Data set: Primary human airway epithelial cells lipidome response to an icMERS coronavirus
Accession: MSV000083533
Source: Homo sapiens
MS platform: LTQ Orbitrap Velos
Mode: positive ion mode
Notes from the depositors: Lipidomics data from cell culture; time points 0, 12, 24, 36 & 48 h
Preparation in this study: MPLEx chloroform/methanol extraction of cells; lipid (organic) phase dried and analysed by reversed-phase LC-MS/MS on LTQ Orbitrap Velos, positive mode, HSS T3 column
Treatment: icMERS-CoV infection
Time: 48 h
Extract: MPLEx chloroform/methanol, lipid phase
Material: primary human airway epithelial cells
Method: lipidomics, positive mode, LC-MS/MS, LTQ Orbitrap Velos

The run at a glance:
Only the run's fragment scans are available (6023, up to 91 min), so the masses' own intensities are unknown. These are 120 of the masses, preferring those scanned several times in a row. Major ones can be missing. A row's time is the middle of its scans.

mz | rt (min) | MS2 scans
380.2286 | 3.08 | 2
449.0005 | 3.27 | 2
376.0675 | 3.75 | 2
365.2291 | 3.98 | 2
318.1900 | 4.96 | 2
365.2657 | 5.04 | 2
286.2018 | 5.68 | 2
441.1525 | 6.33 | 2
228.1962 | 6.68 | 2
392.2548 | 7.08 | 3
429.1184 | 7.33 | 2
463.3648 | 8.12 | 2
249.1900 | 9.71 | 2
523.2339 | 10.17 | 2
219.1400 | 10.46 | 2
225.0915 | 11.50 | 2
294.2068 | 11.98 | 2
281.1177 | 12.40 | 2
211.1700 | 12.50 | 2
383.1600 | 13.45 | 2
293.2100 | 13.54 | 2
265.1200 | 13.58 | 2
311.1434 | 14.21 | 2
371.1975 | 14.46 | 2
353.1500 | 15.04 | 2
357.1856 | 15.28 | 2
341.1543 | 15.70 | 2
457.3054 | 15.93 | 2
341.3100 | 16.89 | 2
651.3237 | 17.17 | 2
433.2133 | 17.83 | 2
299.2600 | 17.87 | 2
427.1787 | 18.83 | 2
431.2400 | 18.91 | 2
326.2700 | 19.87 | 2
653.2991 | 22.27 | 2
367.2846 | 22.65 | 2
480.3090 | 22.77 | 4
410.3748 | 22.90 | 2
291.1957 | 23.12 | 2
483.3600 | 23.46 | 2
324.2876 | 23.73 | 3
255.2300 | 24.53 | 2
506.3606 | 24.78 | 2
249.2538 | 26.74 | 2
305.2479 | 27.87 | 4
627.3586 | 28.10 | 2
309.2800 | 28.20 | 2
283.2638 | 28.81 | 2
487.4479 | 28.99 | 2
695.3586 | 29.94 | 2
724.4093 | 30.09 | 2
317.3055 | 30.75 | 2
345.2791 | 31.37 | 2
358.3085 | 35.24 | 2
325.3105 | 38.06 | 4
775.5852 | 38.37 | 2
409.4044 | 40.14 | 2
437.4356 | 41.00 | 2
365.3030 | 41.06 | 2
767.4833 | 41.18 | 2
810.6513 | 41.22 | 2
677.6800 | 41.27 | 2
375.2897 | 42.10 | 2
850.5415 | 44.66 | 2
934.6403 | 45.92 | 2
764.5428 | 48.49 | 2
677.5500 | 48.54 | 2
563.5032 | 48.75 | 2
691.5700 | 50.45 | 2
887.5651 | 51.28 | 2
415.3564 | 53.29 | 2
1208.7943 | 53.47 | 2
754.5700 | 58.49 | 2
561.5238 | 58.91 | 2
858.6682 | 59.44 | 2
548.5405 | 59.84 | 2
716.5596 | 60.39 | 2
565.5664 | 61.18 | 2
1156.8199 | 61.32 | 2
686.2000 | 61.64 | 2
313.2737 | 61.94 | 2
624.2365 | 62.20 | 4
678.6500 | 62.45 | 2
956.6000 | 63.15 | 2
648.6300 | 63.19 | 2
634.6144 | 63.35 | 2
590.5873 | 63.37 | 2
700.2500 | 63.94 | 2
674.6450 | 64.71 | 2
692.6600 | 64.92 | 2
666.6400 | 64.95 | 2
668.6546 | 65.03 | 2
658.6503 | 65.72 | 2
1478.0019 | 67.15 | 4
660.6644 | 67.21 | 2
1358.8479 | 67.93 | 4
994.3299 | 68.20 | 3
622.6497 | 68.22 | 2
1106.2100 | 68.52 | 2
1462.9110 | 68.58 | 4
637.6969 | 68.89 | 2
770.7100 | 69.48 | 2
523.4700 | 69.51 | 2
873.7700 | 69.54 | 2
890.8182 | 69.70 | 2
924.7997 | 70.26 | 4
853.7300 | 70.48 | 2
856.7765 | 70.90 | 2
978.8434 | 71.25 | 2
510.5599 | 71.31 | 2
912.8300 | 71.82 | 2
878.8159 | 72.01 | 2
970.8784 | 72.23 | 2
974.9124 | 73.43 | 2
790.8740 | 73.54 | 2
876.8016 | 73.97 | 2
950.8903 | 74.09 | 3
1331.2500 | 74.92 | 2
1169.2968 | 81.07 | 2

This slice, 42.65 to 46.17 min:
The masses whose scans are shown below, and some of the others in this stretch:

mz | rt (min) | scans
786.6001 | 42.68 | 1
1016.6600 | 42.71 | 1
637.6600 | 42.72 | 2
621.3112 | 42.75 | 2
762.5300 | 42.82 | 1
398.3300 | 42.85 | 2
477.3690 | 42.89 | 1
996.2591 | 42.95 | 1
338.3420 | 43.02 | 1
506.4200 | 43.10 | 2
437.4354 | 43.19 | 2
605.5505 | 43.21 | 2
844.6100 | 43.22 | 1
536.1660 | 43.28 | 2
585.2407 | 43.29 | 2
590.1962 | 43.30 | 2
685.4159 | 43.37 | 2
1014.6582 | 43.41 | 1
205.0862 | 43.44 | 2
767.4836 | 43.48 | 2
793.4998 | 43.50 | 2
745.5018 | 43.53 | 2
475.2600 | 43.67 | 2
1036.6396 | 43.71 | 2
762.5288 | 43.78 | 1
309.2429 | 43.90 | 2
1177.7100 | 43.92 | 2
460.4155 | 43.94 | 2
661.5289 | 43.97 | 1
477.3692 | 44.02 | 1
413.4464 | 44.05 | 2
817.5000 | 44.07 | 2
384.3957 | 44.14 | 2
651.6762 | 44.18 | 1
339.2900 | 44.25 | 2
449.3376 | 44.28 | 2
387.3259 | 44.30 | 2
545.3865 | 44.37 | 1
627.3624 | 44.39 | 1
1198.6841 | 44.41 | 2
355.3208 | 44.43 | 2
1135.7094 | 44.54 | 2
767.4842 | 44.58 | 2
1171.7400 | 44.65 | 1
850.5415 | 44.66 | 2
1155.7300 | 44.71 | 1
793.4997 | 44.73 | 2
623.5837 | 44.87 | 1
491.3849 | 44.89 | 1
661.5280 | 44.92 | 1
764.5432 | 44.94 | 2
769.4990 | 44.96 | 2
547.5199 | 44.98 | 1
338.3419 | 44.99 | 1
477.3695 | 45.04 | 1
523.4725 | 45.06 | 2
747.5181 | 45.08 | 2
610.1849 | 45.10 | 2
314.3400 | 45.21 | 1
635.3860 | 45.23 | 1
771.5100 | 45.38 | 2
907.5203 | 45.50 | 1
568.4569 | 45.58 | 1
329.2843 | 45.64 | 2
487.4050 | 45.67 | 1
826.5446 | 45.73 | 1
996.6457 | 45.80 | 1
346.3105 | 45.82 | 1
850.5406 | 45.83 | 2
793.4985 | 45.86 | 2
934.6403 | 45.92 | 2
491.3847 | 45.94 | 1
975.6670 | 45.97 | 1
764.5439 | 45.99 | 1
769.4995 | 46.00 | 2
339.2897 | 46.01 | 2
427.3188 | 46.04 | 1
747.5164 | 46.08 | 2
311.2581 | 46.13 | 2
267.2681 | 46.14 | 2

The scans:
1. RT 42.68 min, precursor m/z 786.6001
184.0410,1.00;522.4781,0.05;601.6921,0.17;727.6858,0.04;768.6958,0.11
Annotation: Tentative composition C44H85NO8P+.

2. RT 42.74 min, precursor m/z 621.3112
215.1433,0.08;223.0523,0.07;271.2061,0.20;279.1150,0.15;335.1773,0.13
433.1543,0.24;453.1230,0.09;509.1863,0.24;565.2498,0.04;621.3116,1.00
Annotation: Ion C33H51O7P2+, likely [M+H]+ of C33H50O7P2; structure open. Class: Benzene and substituted derivatives.
Fragment ions: 215.1433 C15H19O+; 223.0523 C11H12O3P+; 271.2061 C19H27O+; 279.1150 C15H20O3P+; 335.1773 C19H28O3P+; 433.1543 C19H31O7P2+; 453.1230 C21H27O7P2+; 509.1863 C25H35O7P2+; 565.2498 C29H43O7P2+ (loss of C4H8); 621.3116 C33H51O7P2+ (precursor)

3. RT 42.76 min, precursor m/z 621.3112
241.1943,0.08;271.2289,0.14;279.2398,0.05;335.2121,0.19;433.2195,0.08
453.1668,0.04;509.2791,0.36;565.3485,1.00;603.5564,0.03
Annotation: The ion is C33H51O7P2+. This scan alone may not settle the call.

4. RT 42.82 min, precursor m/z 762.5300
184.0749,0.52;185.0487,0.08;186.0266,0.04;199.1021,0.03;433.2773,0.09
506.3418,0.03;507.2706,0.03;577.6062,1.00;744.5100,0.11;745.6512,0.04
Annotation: Tentative composition C40H77NO10P+. Much of the strong signal is not assigned to this ion.

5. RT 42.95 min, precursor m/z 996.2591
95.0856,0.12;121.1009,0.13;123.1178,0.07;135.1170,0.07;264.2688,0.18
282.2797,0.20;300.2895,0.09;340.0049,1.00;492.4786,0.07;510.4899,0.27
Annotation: Low-mass fragments fit 135.1170 C10H15+, 123.1178 C9H15+, 121.1009 C9H13+, 95.0856 C7H11+.

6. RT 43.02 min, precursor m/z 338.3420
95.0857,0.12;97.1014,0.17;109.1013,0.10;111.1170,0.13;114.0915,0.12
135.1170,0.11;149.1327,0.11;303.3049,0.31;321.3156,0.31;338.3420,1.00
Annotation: Ion C22H44NO+, likely [M+H]+ of C22H43NO; structure open. Class: Fatty Acyls.
Fragment ions: 95.0857 C7H11+; 97.1014 C7H13+; 109.1013 C8H13+; 111.1170 C8H15+; 114.0915 C6H12NO+; 135.1170 C10H15+; 149.1327 C11H17+; 303.3049 C22H39+ (loss of H2O + NH3); 321.3156 C22H41O+ (loss of NH3); 338.3420 C22H44NO+ (precursor)

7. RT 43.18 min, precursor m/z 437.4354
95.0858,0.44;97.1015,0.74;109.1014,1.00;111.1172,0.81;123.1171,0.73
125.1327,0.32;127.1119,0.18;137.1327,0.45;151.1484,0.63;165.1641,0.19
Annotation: Ion C29H57O2+, likely [M+H]+ of C29H56O2; structure open.
Fragment ions: 95.0858 C7H11+; 97.1015 C7H13+; 109.1014 C8H13+; 111.1172 C8H15+; 123.1171 C9H15+; 125.1327 C9H17+; 127.1119 C8H15O+; 137.1327 C10H17+; 151.1484 C11H19+; 165.1641 C12H21+

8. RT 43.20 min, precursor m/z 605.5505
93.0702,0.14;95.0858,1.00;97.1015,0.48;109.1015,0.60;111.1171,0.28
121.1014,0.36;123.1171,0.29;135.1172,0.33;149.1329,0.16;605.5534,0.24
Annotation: Ion C39H73O4+, likely [M+H-H2O]+ of C39H74O5; structure open. Class: Glycerolipids.
Fragment ions: 93.0702 C7H9+; 95.0858 C7H11+; 97.1015 C7H13+; 109.1015 C8H13+; 111.1171 C8H15+; 121.1014 C9H13+; 123.1171 C9H15+; 135.1172 C10H15+; 149.1329 C11H17+; 605.5534 C39H73O4+ (precursor)

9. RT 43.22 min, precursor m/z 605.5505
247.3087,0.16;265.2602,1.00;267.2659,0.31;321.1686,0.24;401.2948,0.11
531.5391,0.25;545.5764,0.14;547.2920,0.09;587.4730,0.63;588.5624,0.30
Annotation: The ion is C39H73O4+. This scan alone may not settle the call.

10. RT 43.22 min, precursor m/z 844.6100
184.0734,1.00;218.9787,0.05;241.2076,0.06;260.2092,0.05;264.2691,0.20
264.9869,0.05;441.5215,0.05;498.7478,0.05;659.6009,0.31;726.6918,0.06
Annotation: [M+H]+ of PS 40:2, C46H86NO10P (rule-based lipid annotation).
Fragment ions: 264.2691 C18H34N+; 659.6009 C43H79O4+

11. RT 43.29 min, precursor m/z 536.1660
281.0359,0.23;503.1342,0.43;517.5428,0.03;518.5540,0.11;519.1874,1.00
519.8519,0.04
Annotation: Likely siloxane background ion. This scan alone may not settle the call.

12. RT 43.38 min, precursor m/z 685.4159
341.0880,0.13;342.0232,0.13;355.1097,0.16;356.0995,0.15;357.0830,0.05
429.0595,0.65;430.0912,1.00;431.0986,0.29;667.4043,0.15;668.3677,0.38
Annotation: Likely siloxane background ion. This scan alone may not settle the call.

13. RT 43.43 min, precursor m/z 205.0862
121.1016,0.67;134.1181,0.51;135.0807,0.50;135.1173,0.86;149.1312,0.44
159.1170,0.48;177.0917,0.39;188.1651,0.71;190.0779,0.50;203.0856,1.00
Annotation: Tentative composition C12H13O3+. This spectrum alone may not be enough to confirm it.

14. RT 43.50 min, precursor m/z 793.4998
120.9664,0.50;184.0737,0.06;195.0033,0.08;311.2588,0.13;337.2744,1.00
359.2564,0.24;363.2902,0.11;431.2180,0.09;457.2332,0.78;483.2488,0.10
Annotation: Tentative composition C42H75NaO10P+.
Fragment ions: 195.0033 C3H9NaO6P+; 311.2588 C19H35O3+; 337.2744 C21H37O3+; 359.2564 C21H36NaO3+; 363.2902 C23H39O3+; 457.2332 C21H39NaO7P+

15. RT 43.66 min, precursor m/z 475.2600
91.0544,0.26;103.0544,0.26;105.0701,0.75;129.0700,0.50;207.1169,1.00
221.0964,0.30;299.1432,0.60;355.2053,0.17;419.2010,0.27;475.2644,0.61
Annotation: Low-mass fragments fit 129.0700 C10H9+, 105.0701 C8H9+, 103.0544 C8H7+, 91.0544 C7H7+. Commonly read as 91.0544 (benzyl or tropylium), though other structures fit. Ranked ion formulas (unconfirmed): C29H35N2O4+ 0.31.

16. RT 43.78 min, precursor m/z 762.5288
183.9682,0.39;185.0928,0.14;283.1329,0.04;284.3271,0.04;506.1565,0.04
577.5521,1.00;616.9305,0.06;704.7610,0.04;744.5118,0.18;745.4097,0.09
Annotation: Tentative composition C40H77NO10P+. This scan alone may not settle the call.

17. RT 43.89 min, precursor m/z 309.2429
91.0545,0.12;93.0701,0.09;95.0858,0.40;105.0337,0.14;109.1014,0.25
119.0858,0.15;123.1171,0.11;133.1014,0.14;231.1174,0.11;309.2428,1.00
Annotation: Tentatively the lipid MG 16:2 (C19H34O4, [M+H-H2O]+).
Fragment ions: 91.0545 C7H7+; 93.0701 C7H9+; 95.0858 C7H11+; 105.0337 C7H5O+; 109.1014 C8H13+; 119.0858 C9H11+; 123.1171 C9H15+; 133.1014 C10H13+; 309.2428 C19H33O3+ (precursor)

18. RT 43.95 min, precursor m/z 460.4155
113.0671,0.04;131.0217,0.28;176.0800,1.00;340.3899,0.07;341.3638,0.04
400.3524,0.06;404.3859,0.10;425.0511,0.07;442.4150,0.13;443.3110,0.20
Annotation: Tentative composition C30H54NO2+. Much of the strong signal is not assigned to this ion.

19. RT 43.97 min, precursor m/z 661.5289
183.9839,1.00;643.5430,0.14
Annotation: Likely inorganic or metal-containing ion.

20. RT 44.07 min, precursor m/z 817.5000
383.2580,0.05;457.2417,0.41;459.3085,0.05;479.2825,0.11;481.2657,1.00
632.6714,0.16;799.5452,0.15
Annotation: Tentative composition C44H75NaO10P+. This scan alone may not settle the call.

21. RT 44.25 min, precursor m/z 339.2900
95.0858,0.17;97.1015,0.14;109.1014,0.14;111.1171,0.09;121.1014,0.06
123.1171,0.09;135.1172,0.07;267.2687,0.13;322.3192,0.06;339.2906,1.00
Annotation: The ion is C21H39O3+.
Fragment ions: 95.0858 C7H11+; 97.1015 C7H13+; 109.1014 C8H13+; 111.1171 C8H15+; 121.1014 C9H13+; 123.1171 C9H15+; 135.1172 C10H15+; 267.2687 C18H35O+ (loss of C3H4O2); 339.2906 C21H39O3+ (precursor)

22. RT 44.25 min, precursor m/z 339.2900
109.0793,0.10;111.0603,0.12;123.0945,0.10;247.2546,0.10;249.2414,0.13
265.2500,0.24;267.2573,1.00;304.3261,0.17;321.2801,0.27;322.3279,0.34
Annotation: The ion is C21H39O3+. This scan alone may not settle the call. Much of the strong signal is not assigned to this ion.

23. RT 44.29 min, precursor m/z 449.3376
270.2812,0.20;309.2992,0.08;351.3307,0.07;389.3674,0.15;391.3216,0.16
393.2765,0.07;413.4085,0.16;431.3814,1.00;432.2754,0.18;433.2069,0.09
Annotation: Tentative composition C26H45N2O4+. This scan alone may not settle the call.

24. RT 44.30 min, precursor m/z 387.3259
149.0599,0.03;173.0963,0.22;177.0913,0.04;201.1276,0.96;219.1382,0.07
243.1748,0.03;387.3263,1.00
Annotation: Tentative composition C26H43O2+.
Fragment ions: 173.0963 C12H13O+; 177.0913 C11H13O2+; 201.1276 C14H17O+; 219.1382 C14H19O2+; 387.3263 C26H43O2+ (precursor)

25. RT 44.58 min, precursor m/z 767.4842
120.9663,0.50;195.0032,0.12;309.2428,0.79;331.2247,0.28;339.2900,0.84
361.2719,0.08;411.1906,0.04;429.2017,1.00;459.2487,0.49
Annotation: Ion C40H73NaO10P+, likely [M+Na]+ of C40H73O10P; structure open. Class: Glycerophospholipids.
Fragment ions: 195.0032 C3H9NaO6P+; 309.2428 C19H33O3+; 331.2247 C19H32NaO3+; 339.2900 C21H39O3+; 361.2719 C21H38NaO3+; 411.1906 C19H33NaO6P+; 429.2017 C19H35NaO7P+; 459.2487 C21H41NaO7P+

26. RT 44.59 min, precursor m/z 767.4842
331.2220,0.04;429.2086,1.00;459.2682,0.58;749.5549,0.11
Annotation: The ion is C40H73NaO10P+. This scan alone may not settle the call.

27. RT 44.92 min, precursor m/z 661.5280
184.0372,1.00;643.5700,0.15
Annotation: Ranked ion formulas (unconfirmed): C36H74N2O6P+ 0.13.

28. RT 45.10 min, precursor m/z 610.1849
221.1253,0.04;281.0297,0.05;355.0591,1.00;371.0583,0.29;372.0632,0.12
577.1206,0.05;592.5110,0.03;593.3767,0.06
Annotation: Likely siloxane background ion. This scan alone may not settle the call.

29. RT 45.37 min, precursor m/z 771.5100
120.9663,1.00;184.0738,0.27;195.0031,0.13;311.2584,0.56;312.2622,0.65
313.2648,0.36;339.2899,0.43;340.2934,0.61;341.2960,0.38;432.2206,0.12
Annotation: No annotation.

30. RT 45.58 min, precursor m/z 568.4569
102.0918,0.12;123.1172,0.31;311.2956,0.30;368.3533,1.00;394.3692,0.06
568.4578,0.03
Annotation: The ion is C33H62NO6+. Class: Fatty Acyls.
Fragment ions: 102.0918 C5H12NO+; 123.1172 C9H15+; 311.2956 C20H39O2+; 368.3533 C23H46NO2+; 394.3692 C25H48NO2+; 568.4578 C33H62NO6+ (precursor)

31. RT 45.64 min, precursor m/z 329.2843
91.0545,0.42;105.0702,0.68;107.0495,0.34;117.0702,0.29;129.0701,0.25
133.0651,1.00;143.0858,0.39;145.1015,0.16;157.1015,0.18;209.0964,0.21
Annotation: Ion C23H37O+, likely [M+H]+ of C23H36O; structure open.
Fragment ions: 91.0545 C7H7+; 105.0702 C8H9+; 107.0495 C7H7O+; 117.0702 C9H9+; 129.0701 C10H9+; 133.0651 C9H9O+; 143.0858 C11H11+; 145.1015 C11H13+; 157.1015 C12H13+

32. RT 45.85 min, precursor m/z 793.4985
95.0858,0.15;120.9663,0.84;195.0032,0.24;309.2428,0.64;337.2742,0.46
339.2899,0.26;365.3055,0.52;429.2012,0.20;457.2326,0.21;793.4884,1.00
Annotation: Low-mass fragments fit 95.0858 C7H11+.

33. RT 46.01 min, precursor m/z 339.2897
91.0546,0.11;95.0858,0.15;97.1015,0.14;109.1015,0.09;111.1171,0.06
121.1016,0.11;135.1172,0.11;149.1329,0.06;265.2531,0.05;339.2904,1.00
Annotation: The ion is C21H39O3+.
Fragment ions: 91.0546 C7H7+; 95.0858 C7H11+; 97.1015 C7H13+; 109.1015 C8H13+; 111.1171 C8H15+; 121.1016 C9H13+; 135.1172 C10H15+; 149.1329 C11H17+; 265.2531 C18H33O+ (loss of C3H6O2); 339.2904 C21H39O3+ (precursor)

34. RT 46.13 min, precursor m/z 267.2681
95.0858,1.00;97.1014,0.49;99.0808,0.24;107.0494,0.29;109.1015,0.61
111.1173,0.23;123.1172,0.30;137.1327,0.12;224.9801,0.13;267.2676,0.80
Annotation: The ion is C18H35O+.
Fragment ions: 95.0858 C7H11+; 97.1014 C7H13+; 99.0808 C6H11O+; 109.1015 C8H13+; 111.1173 C8H15+; 123.1172 C9H15+; 137.1327 C10H17+; 267.2676 C18H35O+ (precursor)

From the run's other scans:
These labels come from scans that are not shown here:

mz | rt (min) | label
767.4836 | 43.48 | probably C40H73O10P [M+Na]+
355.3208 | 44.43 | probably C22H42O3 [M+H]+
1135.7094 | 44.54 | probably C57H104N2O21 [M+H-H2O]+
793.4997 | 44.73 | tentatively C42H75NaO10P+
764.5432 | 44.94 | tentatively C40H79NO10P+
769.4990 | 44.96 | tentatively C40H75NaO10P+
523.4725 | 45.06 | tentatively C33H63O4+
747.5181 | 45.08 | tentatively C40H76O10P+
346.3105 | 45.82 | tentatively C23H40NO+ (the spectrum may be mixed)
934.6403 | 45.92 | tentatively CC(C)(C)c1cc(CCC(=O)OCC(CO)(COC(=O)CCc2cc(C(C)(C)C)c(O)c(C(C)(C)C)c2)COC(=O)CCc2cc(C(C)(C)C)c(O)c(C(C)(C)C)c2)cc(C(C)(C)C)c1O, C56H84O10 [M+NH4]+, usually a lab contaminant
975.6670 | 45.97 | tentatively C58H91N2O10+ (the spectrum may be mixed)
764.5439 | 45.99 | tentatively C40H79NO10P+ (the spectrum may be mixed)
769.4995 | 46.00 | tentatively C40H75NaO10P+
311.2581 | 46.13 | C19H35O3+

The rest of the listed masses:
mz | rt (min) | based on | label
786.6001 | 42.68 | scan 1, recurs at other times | tentatively C44H85NO8P+ (perhaps background, or a peak's tail)
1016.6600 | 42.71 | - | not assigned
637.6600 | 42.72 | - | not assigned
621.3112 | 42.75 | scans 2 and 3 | probably C33H50O7P2 [M+H]+
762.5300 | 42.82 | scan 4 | tentatively C40H77NO10P+ (the spectrum may be mixed)
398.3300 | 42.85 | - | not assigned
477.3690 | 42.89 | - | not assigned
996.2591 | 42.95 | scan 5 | not assigned
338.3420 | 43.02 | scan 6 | probably C22H43NO [M+H]+
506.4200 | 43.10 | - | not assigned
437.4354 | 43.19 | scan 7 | probably C29H56O2 [M+H]+
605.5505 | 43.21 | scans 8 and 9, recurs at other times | probably C39H74O5 [M+H-H2O]+ (perhaps background, or a peak's tail)
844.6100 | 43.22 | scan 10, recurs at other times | PS 40:2, C46H86NO10P [M+H]+ (perhaps background, or a peak's tail)
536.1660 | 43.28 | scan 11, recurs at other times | probably a siloxane background ion (perhaps background, or a peak's tail)
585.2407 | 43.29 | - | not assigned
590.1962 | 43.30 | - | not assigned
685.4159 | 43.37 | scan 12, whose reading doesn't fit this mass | not assigned
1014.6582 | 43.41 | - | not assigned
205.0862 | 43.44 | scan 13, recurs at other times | tentatively C12H13O3+ (perhaps background, or a peak's tail)
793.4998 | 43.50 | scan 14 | tentatively C42H75NaO10P+
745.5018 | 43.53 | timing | probably [M+H]+ of the molecule that gives 767.4836 (C40H73O10P)
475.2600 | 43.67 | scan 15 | not assigned
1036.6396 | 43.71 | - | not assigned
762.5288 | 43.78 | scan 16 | tentatively C40H77NO10P+
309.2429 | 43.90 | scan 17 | tentatively MG 16:2, C19H34O4 [M+H-H2O]+
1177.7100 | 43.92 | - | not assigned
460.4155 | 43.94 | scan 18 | tentatively C30H54NO2+ (the spectrum may be mixed)
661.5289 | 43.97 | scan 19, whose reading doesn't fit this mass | not assigned
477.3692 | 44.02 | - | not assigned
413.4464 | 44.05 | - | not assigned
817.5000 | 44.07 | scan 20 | tentatively C44H75NaO10P+
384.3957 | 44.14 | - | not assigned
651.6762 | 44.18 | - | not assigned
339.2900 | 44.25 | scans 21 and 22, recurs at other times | C21H39O3+ (perhaps background, or a peak's tail)
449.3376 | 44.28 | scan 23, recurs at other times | tentatively C26H45N2O4+ (perhaps background, or a peak's tail)
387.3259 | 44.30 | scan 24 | tentatively C26H43O2+
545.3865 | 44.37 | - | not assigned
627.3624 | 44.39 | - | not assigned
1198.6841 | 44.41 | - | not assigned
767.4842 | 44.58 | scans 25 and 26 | probably C40H73O10P [M+Na]+
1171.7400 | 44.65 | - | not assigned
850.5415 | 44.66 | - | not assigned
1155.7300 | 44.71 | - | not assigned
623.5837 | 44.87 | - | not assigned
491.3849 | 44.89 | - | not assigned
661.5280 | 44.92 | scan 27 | not assigned
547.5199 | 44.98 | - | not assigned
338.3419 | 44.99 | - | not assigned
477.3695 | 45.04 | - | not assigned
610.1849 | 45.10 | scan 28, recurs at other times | probably a siloxane background ion (perhaps background, or a peak's tail)
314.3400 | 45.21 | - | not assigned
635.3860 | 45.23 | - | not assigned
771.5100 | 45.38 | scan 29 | not assigned
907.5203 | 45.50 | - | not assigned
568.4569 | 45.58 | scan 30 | C33H62NO6+
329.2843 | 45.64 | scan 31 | probably C23H36O [M+H]+
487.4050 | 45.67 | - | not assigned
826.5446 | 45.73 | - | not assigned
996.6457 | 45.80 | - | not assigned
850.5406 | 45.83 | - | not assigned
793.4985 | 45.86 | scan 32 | not assigned
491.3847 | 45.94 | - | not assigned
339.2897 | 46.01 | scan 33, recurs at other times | C21H39O3+ (perhaps background, or a peak's tail)
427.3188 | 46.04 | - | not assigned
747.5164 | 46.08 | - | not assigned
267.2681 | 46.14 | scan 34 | C18H35O+

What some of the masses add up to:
- At 43.48 min, 2 masses probably come from one molecule, C40H73O10P: 767.4836 [M+Na]+ and 745.5018 [M+H]+.